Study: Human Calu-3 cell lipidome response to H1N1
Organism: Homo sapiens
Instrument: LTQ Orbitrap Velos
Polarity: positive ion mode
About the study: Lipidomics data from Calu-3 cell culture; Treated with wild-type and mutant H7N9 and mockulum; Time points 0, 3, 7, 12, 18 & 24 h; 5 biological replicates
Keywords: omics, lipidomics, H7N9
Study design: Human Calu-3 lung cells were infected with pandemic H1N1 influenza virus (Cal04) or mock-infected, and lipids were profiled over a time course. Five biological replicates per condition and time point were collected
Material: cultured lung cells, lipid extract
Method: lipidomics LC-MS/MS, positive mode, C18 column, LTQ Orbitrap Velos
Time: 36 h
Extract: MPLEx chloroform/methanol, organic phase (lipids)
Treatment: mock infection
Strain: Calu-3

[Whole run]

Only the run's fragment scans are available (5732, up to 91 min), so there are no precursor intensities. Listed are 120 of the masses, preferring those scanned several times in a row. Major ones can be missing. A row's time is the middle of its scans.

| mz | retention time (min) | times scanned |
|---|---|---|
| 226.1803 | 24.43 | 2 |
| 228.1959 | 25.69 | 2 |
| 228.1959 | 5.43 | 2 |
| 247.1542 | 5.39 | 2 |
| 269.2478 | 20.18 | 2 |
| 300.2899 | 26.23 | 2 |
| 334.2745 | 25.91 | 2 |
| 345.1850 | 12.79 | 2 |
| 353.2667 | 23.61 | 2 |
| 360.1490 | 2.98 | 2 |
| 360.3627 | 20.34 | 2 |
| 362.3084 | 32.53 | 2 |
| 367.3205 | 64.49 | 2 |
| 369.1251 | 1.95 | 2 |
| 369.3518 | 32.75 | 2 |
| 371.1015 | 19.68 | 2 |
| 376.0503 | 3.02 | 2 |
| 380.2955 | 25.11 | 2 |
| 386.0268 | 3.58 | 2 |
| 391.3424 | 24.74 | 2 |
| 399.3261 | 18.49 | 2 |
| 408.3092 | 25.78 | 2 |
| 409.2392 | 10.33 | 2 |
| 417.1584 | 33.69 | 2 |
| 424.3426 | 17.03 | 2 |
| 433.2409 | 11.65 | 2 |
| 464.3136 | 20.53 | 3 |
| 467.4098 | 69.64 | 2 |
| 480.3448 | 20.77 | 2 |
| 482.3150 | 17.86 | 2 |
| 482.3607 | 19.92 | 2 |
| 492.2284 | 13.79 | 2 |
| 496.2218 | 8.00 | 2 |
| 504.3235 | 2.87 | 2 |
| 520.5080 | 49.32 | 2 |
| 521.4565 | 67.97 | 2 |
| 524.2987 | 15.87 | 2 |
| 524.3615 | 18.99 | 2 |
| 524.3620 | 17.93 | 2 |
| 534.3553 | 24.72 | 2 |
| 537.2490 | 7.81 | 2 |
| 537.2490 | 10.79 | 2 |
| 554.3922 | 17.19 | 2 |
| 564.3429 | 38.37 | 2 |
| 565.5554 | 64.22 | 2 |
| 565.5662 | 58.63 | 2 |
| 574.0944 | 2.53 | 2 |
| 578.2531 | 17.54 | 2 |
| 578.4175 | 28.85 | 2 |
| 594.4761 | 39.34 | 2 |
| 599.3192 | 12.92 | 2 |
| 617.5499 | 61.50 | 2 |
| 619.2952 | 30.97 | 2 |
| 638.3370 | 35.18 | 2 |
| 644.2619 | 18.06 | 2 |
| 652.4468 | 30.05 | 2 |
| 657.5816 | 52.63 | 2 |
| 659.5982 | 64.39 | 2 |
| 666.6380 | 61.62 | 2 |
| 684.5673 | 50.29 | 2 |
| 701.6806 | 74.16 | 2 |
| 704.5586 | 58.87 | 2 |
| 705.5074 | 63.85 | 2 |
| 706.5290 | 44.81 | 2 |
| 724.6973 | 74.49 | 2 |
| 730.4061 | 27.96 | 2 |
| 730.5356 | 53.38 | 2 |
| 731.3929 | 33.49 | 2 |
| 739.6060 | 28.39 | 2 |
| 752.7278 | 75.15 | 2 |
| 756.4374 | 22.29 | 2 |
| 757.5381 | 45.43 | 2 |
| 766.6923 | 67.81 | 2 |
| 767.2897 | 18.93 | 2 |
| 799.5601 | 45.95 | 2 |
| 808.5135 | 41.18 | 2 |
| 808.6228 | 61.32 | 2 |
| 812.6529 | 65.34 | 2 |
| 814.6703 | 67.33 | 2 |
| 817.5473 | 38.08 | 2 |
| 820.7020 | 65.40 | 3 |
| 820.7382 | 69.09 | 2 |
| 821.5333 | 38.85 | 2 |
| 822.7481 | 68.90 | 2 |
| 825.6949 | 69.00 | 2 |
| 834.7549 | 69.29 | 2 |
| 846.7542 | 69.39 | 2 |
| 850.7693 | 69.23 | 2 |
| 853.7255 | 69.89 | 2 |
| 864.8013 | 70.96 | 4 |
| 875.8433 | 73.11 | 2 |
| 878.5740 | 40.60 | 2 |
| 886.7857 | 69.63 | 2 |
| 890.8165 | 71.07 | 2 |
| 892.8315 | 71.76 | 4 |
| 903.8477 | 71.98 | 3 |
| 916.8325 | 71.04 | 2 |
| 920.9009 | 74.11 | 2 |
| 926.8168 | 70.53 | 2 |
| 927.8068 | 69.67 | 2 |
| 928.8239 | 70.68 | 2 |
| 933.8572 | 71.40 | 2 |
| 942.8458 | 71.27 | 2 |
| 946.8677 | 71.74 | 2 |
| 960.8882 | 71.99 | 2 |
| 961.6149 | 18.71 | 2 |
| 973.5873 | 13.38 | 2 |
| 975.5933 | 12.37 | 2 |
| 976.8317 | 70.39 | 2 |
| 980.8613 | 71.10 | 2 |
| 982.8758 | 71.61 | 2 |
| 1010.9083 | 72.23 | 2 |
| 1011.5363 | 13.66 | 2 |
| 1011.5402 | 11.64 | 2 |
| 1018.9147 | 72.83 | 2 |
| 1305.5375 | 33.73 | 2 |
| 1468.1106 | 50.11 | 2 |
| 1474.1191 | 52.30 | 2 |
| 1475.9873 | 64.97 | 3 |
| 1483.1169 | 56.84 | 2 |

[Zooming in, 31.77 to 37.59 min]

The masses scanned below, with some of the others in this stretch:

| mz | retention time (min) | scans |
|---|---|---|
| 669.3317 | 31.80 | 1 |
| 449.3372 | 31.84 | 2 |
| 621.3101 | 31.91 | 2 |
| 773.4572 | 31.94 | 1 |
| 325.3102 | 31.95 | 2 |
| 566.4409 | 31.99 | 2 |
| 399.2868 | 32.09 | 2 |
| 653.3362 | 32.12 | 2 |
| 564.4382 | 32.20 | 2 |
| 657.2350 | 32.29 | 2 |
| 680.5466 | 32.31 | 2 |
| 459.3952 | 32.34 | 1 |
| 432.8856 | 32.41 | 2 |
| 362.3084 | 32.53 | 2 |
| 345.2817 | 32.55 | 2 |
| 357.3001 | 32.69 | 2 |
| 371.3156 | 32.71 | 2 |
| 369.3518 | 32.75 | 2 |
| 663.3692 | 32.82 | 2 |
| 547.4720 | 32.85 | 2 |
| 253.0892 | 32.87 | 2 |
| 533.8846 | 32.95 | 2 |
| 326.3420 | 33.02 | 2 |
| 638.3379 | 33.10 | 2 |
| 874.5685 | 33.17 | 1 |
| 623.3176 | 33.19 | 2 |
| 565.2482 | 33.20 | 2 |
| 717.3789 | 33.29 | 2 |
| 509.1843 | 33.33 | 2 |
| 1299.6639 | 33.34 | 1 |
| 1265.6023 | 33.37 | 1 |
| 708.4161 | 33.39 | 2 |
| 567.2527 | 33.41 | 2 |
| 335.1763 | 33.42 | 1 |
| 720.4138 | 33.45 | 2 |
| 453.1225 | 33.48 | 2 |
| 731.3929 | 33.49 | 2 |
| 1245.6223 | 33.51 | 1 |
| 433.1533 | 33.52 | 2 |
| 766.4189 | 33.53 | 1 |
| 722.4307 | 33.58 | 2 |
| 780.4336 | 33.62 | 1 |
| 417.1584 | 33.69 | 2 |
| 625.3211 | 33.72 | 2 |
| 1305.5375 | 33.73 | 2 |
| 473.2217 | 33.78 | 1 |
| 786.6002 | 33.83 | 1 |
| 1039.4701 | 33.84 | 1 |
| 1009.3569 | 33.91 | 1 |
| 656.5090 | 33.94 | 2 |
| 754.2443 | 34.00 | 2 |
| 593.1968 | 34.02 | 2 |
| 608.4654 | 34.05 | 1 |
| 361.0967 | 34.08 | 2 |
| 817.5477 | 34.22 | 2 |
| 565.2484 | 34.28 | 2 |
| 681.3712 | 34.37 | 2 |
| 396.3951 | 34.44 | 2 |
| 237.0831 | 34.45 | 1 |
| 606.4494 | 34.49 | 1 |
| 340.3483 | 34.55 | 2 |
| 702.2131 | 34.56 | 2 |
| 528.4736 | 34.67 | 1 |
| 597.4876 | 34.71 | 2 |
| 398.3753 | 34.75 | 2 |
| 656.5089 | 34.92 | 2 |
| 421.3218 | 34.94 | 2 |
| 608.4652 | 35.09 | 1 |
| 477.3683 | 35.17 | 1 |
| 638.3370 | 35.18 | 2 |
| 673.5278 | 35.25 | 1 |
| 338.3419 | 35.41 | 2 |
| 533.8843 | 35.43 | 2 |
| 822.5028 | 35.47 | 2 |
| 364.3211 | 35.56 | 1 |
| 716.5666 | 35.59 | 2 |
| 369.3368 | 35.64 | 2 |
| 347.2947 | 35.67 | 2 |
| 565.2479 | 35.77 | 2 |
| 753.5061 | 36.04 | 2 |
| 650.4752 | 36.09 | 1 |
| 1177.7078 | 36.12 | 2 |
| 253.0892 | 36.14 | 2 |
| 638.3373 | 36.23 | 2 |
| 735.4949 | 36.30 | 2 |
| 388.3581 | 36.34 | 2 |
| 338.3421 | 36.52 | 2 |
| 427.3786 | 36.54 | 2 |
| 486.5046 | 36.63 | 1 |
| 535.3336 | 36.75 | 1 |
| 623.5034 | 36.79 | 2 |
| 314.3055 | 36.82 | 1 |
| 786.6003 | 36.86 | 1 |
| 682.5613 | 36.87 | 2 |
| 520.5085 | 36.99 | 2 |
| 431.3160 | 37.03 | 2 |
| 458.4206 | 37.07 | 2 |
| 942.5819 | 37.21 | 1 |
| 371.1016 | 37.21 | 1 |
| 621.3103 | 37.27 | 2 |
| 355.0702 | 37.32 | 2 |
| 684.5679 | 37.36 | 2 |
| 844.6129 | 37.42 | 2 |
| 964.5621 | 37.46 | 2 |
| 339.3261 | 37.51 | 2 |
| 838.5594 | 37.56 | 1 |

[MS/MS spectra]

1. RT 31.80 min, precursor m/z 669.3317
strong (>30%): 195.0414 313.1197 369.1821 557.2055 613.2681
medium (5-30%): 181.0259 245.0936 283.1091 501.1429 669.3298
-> Neutral losses: C4H8 to 613.2681. Tentative formulas, best first: C41H46N2NaO5+ 0.13.

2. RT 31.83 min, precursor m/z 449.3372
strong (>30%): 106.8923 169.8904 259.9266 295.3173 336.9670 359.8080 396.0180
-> Tentative composition C26H45N2O4+. This scan alone may not settle the call.

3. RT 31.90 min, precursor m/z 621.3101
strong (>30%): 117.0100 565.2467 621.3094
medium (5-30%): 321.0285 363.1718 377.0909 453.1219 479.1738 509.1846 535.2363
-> Neutral losses: C4H8 to 565.2467.

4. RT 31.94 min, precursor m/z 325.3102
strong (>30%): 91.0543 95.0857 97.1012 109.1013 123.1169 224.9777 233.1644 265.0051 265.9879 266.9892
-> Tentative composition C21H41O2+. This spectrum alone may not be enough to confirm it.

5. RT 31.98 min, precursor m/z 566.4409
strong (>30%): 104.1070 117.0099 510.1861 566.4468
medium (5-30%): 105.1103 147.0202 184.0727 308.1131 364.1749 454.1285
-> Low-mass fragments fit 104.1070 C5H14NO+.

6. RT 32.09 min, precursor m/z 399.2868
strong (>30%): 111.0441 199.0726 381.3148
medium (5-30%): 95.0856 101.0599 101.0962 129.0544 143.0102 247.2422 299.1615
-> Low-mass fragments fit 129.0544 C6H9O3+, 111.0441 C6H7O2+, 101.0962 C6H13O+, 101.0599 C5H9O2+, 95.0856 C7H11+.

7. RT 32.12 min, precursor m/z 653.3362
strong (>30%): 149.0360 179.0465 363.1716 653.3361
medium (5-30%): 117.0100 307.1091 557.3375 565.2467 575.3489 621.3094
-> Neutral losses: CH4O to 621.3094.

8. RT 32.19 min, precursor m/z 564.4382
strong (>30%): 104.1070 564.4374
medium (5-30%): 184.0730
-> Likely formula C30H62NO6P ([M+H]+, ion C30H63NO6P+). Likely class: Glycerophospholipids.
Peak assignments: 564.4374 = C30H63NO6P+ precursor | 184.0730 = C5H15NO4P+ | 104.1070 = C5H14NO+

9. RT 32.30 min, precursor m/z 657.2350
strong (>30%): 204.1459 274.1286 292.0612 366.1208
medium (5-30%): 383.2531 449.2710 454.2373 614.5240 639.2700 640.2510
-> Likely formula C25H42N2O19 ([M+H-H2O]+, ion C25H41N2O18+). Likely class: Organooxygen compounds. This scan alone may not settle the call.
Possible structures for C25H42N2O19 [M+H-H2O]+ (probability): Adgggg, CC(=O)NC1C(O)CC(OC2C(O)C(CO)OC(OC3C(O)C(CO)OC(O)C3NC(C)=O)C2O)(C(=O)O)OC1C(O)C(O)CO, p=26% | CC(=O)NC1C(O)CC(OC2C(O)C(CO)OC(OC3C(O)C(O)OC(CO)C3O)C2NC(C)=O)(C(=O)O)OC1C(O)C(O)CO, p=6% | CC(=O)NC1C(O)CC(OC2C(O)C(CO)OC(OC3C(CO)OC(O)C(O)C3O)C2NC(C)=O)(C(=O)O)OC1C(O)C(O)CO, p=5% | 3-Sialyl-N-acetyllactosamine, CC(=O)NC1OC(CO)C(OC2OC(CO)C(O)C(OC3(C(=O)O)CC(O)C(NC(C)=O)C(C(O)C(O)CO)O3)C2O)C(O)C1O, p=4% | beta-Galp-(1->3)-[beta-Neup5Ac-(2->6)]-GalpNAc, CC(=O)NC1C(O)CC(OCC2OC(O)C(NC(C)=O)C(OC3OC(CO)C(O)C(O)C3O)C2O)(C(=O)O)OC1C(O)C(O)CO, p=4% | none of these, p=55%
Peak assignments: 383.2531 = C20H35N2O5+ | 292.0612 = C17H10NO4+ | 274.1286 = C12H20NO6+

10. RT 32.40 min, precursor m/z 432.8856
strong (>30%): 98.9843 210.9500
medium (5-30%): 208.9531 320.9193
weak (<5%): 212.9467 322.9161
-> Reads as inorganic or metal-containing ion.

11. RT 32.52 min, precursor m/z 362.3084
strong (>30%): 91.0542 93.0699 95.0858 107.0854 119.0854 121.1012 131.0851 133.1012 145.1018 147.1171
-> Low-mass fragments fit 147.1171 C11H15+, 145.1018 C11H13+, 133.1012 C10H13+, 131.0851 C10H11+, 121.1012 C9H13+, 119.0854 C9H11+, 107.0854 C8H11+, 95.0858 C7H11+, 93.0699 C7H9+, 91.0542 C7H7+.

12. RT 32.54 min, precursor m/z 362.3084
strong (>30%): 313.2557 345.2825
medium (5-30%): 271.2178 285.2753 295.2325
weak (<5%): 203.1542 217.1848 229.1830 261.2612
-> Tentative composition C20H44NO2S+.
Peak assignments: 345.2825 = C20H41O2S+ (NH3 lost) | 313.2557 = C19H37OS+

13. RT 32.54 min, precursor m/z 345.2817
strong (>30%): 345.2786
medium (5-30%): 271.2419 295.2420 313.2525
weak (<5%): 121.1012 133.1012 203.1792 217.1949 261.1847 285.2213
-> Low-mass fragments fit 133.1012 C10H13+, 121.1012 C9H13+.

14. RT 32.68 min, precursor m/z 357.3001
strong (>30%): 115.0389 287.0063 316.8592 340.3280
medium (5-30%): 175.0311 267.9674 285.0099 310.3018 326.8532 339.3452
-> Tentative composition C21H41O4+.

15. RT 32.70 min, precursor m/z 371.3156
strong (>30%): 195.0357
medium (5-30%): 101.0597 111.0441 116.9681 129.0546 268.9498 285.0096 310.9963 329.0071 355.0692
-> The ion is C22H43O4+. Much of the strong signal is not assigned to this ion.

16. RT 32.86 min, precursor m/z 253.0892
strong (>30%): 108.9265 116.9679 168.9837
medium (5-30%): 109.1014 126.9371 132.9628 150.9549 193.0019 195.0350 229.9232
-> Low-mass fragments fit 109.1014 C8H13+.

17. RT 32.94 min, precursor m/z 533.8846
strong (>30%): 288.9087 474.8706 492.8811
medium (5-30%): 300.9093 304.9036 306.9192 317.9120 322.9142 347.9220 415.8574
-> Reads as inorganic or metal-containing ion.

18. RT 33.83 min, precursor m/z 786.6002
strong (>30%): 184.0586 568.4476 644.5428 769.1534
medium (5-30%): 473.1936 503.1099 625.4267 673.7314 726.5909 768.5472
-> Tentative composition C44H85NO8P+.

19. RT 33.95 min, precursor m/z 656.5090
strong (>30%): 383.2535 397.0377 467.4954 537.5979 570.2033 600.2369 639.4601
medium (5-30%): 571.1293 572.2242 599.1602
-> The ion is C37H70NO8+. This scan alone may not settle the call.

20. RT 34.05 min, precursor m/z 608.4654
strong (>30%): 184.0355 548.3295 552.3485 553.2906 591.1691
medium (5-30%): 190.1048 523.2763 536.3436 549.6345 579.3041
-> Tentative composition C32H67NO7P+. Much of the strong signal is not assigned to this ion.

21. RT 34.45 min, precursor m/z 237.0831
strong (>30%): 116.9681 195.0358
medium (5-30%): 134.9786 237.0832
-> Reads as inorganic or metal-containing ion.

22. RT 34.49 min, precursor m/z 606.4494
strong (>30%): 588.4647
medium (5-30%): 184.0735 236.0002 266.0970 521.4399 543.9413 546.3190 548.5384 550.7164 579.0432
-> Tentative composition C32H65NO7P+.

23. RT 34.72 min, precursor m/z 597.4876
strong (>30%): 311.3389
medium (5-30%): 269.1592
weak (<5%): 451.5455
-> Tentative composition C39H65O4+. Much of the strong signal is not assigned to this ion.

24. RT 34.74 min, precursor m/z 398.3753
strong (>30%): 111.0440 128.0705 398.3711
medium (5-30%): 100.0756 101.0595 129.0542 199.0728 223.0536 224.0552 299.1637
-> Low-mass fragments fit 128.0705 C6H10NO2+, 111.0440 C6H7O2+, 101.0595 C5H9O2+, 100.0756 C5H10NO+.

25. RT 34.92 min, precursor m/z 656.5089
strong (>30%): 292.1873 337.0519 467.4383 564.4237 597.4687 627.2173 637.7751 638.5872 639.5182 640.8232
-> The ion is C37H70NO8+. This scan alone may not settle the call.

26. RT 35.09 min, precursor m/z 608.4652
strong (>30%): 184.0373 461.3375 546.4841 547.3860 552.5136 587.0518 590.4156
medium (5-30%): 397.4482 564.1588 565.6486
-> Tentative composition C32H67NO7P+.

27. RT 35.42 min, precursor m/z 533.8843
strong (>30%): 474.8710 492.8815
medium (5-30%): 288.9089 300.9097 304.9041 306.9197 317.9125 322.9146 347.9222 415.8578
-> Reads as inorganic or metal-containing ion.

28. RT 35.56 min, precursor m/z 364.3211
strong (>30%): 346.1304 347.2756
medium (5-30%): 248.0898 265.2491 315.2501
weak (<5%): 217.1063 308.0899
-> Tentative composition C23H42NO2+. Much of the strong signal is not assigned to this ion.

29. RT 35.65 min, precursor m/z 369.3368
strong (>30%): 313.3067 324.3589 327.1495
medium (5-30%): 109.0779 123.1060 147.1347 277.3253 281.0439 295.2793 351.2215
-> The ion is C23H45O3+. This scan alone may not settle the call.

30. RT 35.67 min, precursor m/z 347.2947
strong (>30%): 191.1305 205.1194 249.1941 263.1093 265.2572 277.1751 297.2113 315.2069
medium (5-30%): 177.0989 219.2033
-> The ion is C23H39O2+. This scan alone may not settle the call. Much of the strong signal is not assigned to this ion.

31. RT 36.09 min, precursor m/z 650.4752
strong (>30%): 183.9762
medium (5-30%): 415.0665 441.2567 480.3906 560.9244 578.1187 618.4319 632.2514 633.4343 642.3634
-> Tentative composition C34H69NO8P+. Likely class: Glycerophospholipids.

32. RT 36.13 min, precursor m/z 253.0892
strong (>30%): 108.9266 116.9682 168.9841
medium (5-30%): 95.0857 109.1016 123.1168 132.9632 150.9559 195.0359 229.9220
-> Low-mass fragments fit 123.1168 C9H15+, 109.1016 C8H13+, 95.0857 C7H11+.

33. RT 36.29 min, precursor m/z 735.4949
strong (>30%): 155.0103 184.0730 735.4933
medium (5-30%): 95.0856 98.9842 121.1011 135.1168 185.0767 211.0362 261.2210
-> Low-mass fragments fit 135.1168 C10H15+, 121.1011 C9H13+, 95.0856 C7H11+.

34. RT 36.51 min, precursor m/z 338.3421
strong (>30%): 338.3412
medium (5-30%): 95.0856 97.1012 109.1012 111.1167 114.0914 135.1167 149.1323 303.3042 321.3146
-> Likely formula C22H43NO ([M+H]+, ion C22H44NO+).
Peak assignments: 338.3412 = C22H44NO+ precursor | 321.3146 = C22H41O+ (NH3 lost) | 303.3042 = C22H39+ (H2O + NH3 lost) | 149.1323 = C11H17+ | 135.1167 = C10H15+ | 114.0914 = C6H12NO+ | 111.1167 = C8H15+ | 109.1012 = C8H13+ | 97.1012 = C7H13+ | 95.0856 = C7H11+

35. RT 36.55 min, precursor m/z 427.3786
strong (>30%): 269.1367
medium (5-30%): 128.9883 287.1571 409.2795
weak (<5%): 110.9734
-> The ion is C26H51O4+. This scan alone may not settle the call. Much of the strong signal is not assigned to this ion.

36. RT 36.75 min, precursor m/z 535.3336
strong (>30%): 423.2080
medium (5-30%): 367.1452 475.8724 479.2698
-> Neutral losses: C4H8 to 479.2698. Tentative formulas, best first: C34H48O3P+ 0.24.

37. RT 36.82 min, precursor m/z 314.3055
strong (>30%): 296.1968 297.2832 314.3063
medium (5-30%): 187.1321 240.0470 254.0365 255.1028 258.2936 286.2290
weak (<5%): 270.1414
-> Tentative composition C19H40NO2+.

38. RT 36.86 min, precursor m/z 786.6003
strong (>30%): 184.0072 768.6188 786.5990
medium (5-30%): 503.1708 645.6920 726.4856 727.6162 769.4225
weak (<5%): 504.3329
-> Tentative composition C44H85NO8P+.

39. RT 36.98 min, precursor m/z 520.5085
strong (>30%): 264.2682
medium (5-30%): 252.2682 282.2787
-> Level 3: Cer 18:1;O2/16:0 | C34H67NO3 | [M+H-H2O]+.
Peak assignments: 282.2787 = C18H36NO+ | 264.2682 = C18H34N+ | 252.2682 = C17H34N+

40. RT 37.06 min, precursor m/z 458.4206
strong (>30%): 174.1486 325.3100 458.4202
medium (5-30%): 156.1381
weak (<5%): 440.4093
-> Likely formula C27H55NO4 ([M+H]+, ion C27H56NO4+). Likely class: Fatty Acyls.
Possible structures for C27H55NO4 [M+H]+ (probability): CCCCCCCCCCCCCCCCCC(=O)OC(C)CN(CC(C)O)CC(C)O (in silico), p=10% | none of these, p=90%
Peak assignments: 458.4202 = C27H56NO4+ precursor | 440.4093 = C27H54NO3+ (H2O lost) | 325.3100 = C21H41O2+ (C6H15NO2 lost) | 174.1486 = C9H20NO2+ | 156.1381 = C9H18NO+

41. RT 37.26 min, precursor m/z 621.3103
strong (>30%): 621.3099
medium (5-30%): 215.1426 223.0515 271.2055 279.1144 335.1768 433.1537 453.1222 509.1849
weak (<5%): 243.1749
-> Likely formula C33H50O7P2 ([M+H]+, ion C33H51O7P2+). Likely class: Benzene and substituted derivatives.
Peak assignments: 621.3099 = C33H51O7P2+ precursor | 509.1849 = C25H35O7P2+ (C8H16 lost) | 453.1222 = C21H27O7P2+ (C12H24 lost) | 433.1537 = C19H31O7P2+ (C14H20 lost) | 335.1768 = C19H28O3P+ | 279.1144 = C15H20O3P+ | 271.2055 = C19H27O+ | 243.1749 = C17H23O+ | 223.0515 = C11H12O3P+ | 215.1426 = C15H19O+

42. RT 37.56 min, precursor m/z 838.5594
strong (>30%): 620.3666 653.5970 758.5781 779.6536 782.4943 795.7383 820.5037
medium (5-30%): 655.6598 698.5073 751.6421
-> Tentative composition C46H81NO10P+. This ion alone may not settle the call.

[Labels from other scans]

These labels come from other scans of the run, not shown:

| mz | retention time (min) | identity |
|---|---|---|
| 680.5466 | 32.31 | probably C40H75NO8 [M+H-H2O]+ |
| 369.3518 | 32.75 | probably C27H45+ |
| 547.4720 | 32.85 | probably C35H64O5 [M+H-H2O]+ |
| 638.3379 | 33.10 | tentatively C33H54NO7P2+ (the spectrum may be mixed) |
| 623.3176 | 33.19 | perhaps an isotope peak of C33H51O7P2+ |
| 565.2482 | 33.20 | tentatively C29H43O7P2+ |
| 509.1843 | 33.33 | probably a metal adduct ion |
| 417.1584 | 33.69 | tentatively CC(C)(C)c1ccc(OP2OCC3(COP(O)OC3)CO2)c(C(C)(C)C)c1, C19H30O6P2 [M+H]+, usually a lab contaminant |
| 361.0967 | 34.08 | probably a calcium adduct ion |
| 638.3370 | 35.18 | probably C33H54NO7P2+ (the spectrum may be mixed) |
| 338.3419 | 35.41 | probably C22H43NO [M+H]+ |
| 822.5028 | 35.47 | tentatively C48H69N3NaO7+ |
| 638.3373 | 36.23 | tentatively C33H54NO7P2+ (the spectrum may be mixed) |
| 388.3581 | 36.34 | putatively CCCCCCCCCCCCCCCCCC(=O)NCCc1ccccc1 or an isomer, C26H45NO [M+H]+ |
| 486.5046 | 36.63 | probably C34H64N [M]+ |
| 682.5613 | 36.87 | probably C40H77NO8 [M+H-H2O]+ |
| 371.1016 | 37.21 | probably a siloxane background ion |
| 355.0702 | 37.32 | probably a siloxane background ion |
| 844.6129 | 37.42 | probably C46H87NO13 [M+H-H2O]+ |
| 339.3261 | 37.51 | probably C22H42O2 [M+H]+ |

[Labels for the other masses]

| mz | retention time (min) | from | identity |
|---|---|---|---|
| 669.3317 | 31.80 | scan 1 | unassigned |
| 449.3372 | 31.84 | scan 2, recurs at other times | tentatively C26H45N2O4+ (perhaps background, or a peak's tail) |
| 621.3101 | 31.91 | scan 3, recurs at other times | unassigned (perhaps background, or a peak's tail) |
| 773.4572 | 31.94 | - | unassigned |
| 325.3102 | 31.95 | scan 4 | tentatively C21H41O2+ |
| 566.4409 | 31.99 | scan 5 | unassigned |
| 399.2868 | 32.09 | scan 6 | unassigned |
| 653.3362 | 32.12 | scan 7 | unassigned |
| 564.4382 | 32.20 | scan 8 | probably C30H62NO6P [M+H]+ |
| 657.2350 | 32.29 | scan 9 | probably C25H42N2O19 [M+H-H2O]+ |
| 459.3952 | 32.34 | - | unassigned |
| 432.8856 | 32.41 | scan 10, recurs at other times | probably an inorganic or metal-containing ion (perhaps background, or a peak's tail) |
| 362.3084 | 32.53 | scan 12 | tentatively C20H44NO2S+ |
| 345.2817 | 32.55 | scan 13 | unassigned |
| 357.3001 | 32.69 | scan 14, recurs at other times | tentatively C21H41O4+ (perhaps background, or a peak's tail) |
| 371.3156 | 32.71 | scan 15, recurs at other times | probably C22H43O4+ (the spectrum may be mixed) (perhaps background, or a peak's tail) |
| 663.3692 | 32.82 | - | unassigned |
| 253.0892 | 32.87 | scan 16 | unassigned |
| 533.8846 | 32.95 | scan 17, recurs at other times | probably an inorganic or metal-containing ion (perhaps background, or a peak's tail) |
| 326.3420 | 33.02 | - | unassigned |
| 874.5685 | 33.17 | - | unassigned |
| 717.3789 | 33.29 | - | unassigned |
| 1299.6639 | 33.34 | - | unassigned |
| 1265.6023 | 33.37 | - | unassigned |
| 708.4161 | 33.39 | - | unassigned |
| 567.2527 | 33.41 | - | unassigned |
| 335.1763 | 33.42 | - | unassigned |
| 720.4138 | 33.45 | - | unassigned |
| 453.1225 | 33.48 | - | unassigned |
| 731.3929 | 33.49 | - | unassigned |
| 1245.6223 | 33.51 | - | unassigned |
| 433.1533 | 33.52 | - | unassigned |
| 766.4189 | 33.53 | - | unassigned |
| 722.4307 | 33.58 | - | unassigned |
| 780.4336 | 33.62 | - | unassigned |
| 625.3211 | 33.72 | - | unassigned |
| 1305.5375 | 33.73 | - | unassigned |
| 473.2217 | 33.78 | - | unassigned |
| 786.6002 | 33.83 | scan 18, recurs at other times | tentatively C44H85NO8P+ (perhaps background, or a peak's tail) |
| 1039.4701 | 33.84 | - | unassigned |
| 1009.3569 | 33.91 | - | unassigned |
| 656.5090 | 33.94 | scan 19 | probably C37H70NO8+ |
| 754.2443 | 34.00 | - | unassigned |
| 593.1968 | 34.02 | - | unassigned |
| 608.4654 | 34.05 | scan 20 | tentatively C32H67NO7P+ (the spectrum may be mixed) |
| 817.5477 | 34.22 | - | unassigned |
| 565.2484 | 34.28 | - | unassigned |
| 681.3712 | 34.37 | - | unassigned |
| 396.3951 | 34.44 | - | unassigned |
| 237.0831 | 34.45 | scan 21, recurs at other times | probably an inorganic or metal-containing ion (perhaps background, or a peak's tail) |
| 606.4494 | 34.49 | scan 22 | tentatively C32H65NO7P+ |
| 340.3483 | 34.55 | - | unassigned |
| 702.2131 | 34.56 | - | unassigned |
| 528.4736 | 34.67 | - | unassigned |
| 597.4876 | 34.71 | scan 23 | tentatively C39H65O4+ (the spectrum may be mixed) |
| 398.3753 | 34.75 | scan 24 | unassigned |
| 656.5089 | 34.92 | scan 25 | probably C37H70NO8+ |
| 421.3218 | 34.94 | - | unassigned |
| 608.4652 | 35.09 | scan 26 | tentatively C32H67NO7P+ |
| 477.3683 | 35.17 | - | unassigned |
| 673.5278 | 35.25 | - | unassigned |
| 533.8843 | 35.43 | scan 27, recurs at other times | probably an inorganic or metal-containing ion (perhaps background, or a peak's tail) |
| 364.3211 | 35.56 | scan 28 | tentatively C23H42NO2+ (the spectrum may be mixed) |
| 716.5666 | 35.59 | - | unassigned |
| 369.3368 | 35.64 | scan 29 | probably C23H45O3+ |
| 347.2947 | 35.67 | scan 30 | probably C23H39O2+ (the spectrum may be mixed) |
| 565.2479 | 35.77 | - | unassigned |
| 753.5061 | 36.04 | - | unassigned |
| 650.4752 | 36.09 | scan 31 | tentatively C34H69NO8P+ |
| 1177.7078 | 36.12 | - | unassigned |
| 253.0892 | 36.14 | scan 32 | unassigned |
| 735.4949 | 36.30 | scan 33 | unassigned |
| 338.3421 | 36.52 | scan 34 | probably C22H43NO [M+H]+ |
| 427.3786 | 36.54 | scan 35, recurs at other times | probably C26H51O4+ (the spectrum may be mixed) (perhaps background, or a peak's tail) |
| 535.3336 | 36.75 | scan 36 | unassigned |
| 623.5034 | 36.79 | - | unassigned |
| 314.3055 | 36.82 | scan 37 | tentatively C19H40NO2+ |
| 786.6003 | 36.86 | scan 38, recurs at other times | tentatively C44H85NO8P+ (perhaps background, or a peak's tail) |
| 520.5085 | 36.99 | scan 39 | Cer 18:1;O2/16:0, C34H67NO3 [M+H-H2O]+ |
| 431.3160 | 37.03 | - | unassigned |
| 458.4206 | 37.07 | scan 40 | probably C27H55NO4 [M+H]+ |
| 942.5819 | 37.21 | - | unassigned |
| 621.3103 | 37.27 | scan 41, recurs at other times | probably C33H50O7P2 [M+H]+ (perhaps background, or a peak's tail) |
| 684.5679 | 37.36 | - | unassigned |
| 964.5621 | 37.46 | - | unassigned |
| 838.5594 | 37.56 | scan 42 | tentatively C46H81NO10P+ |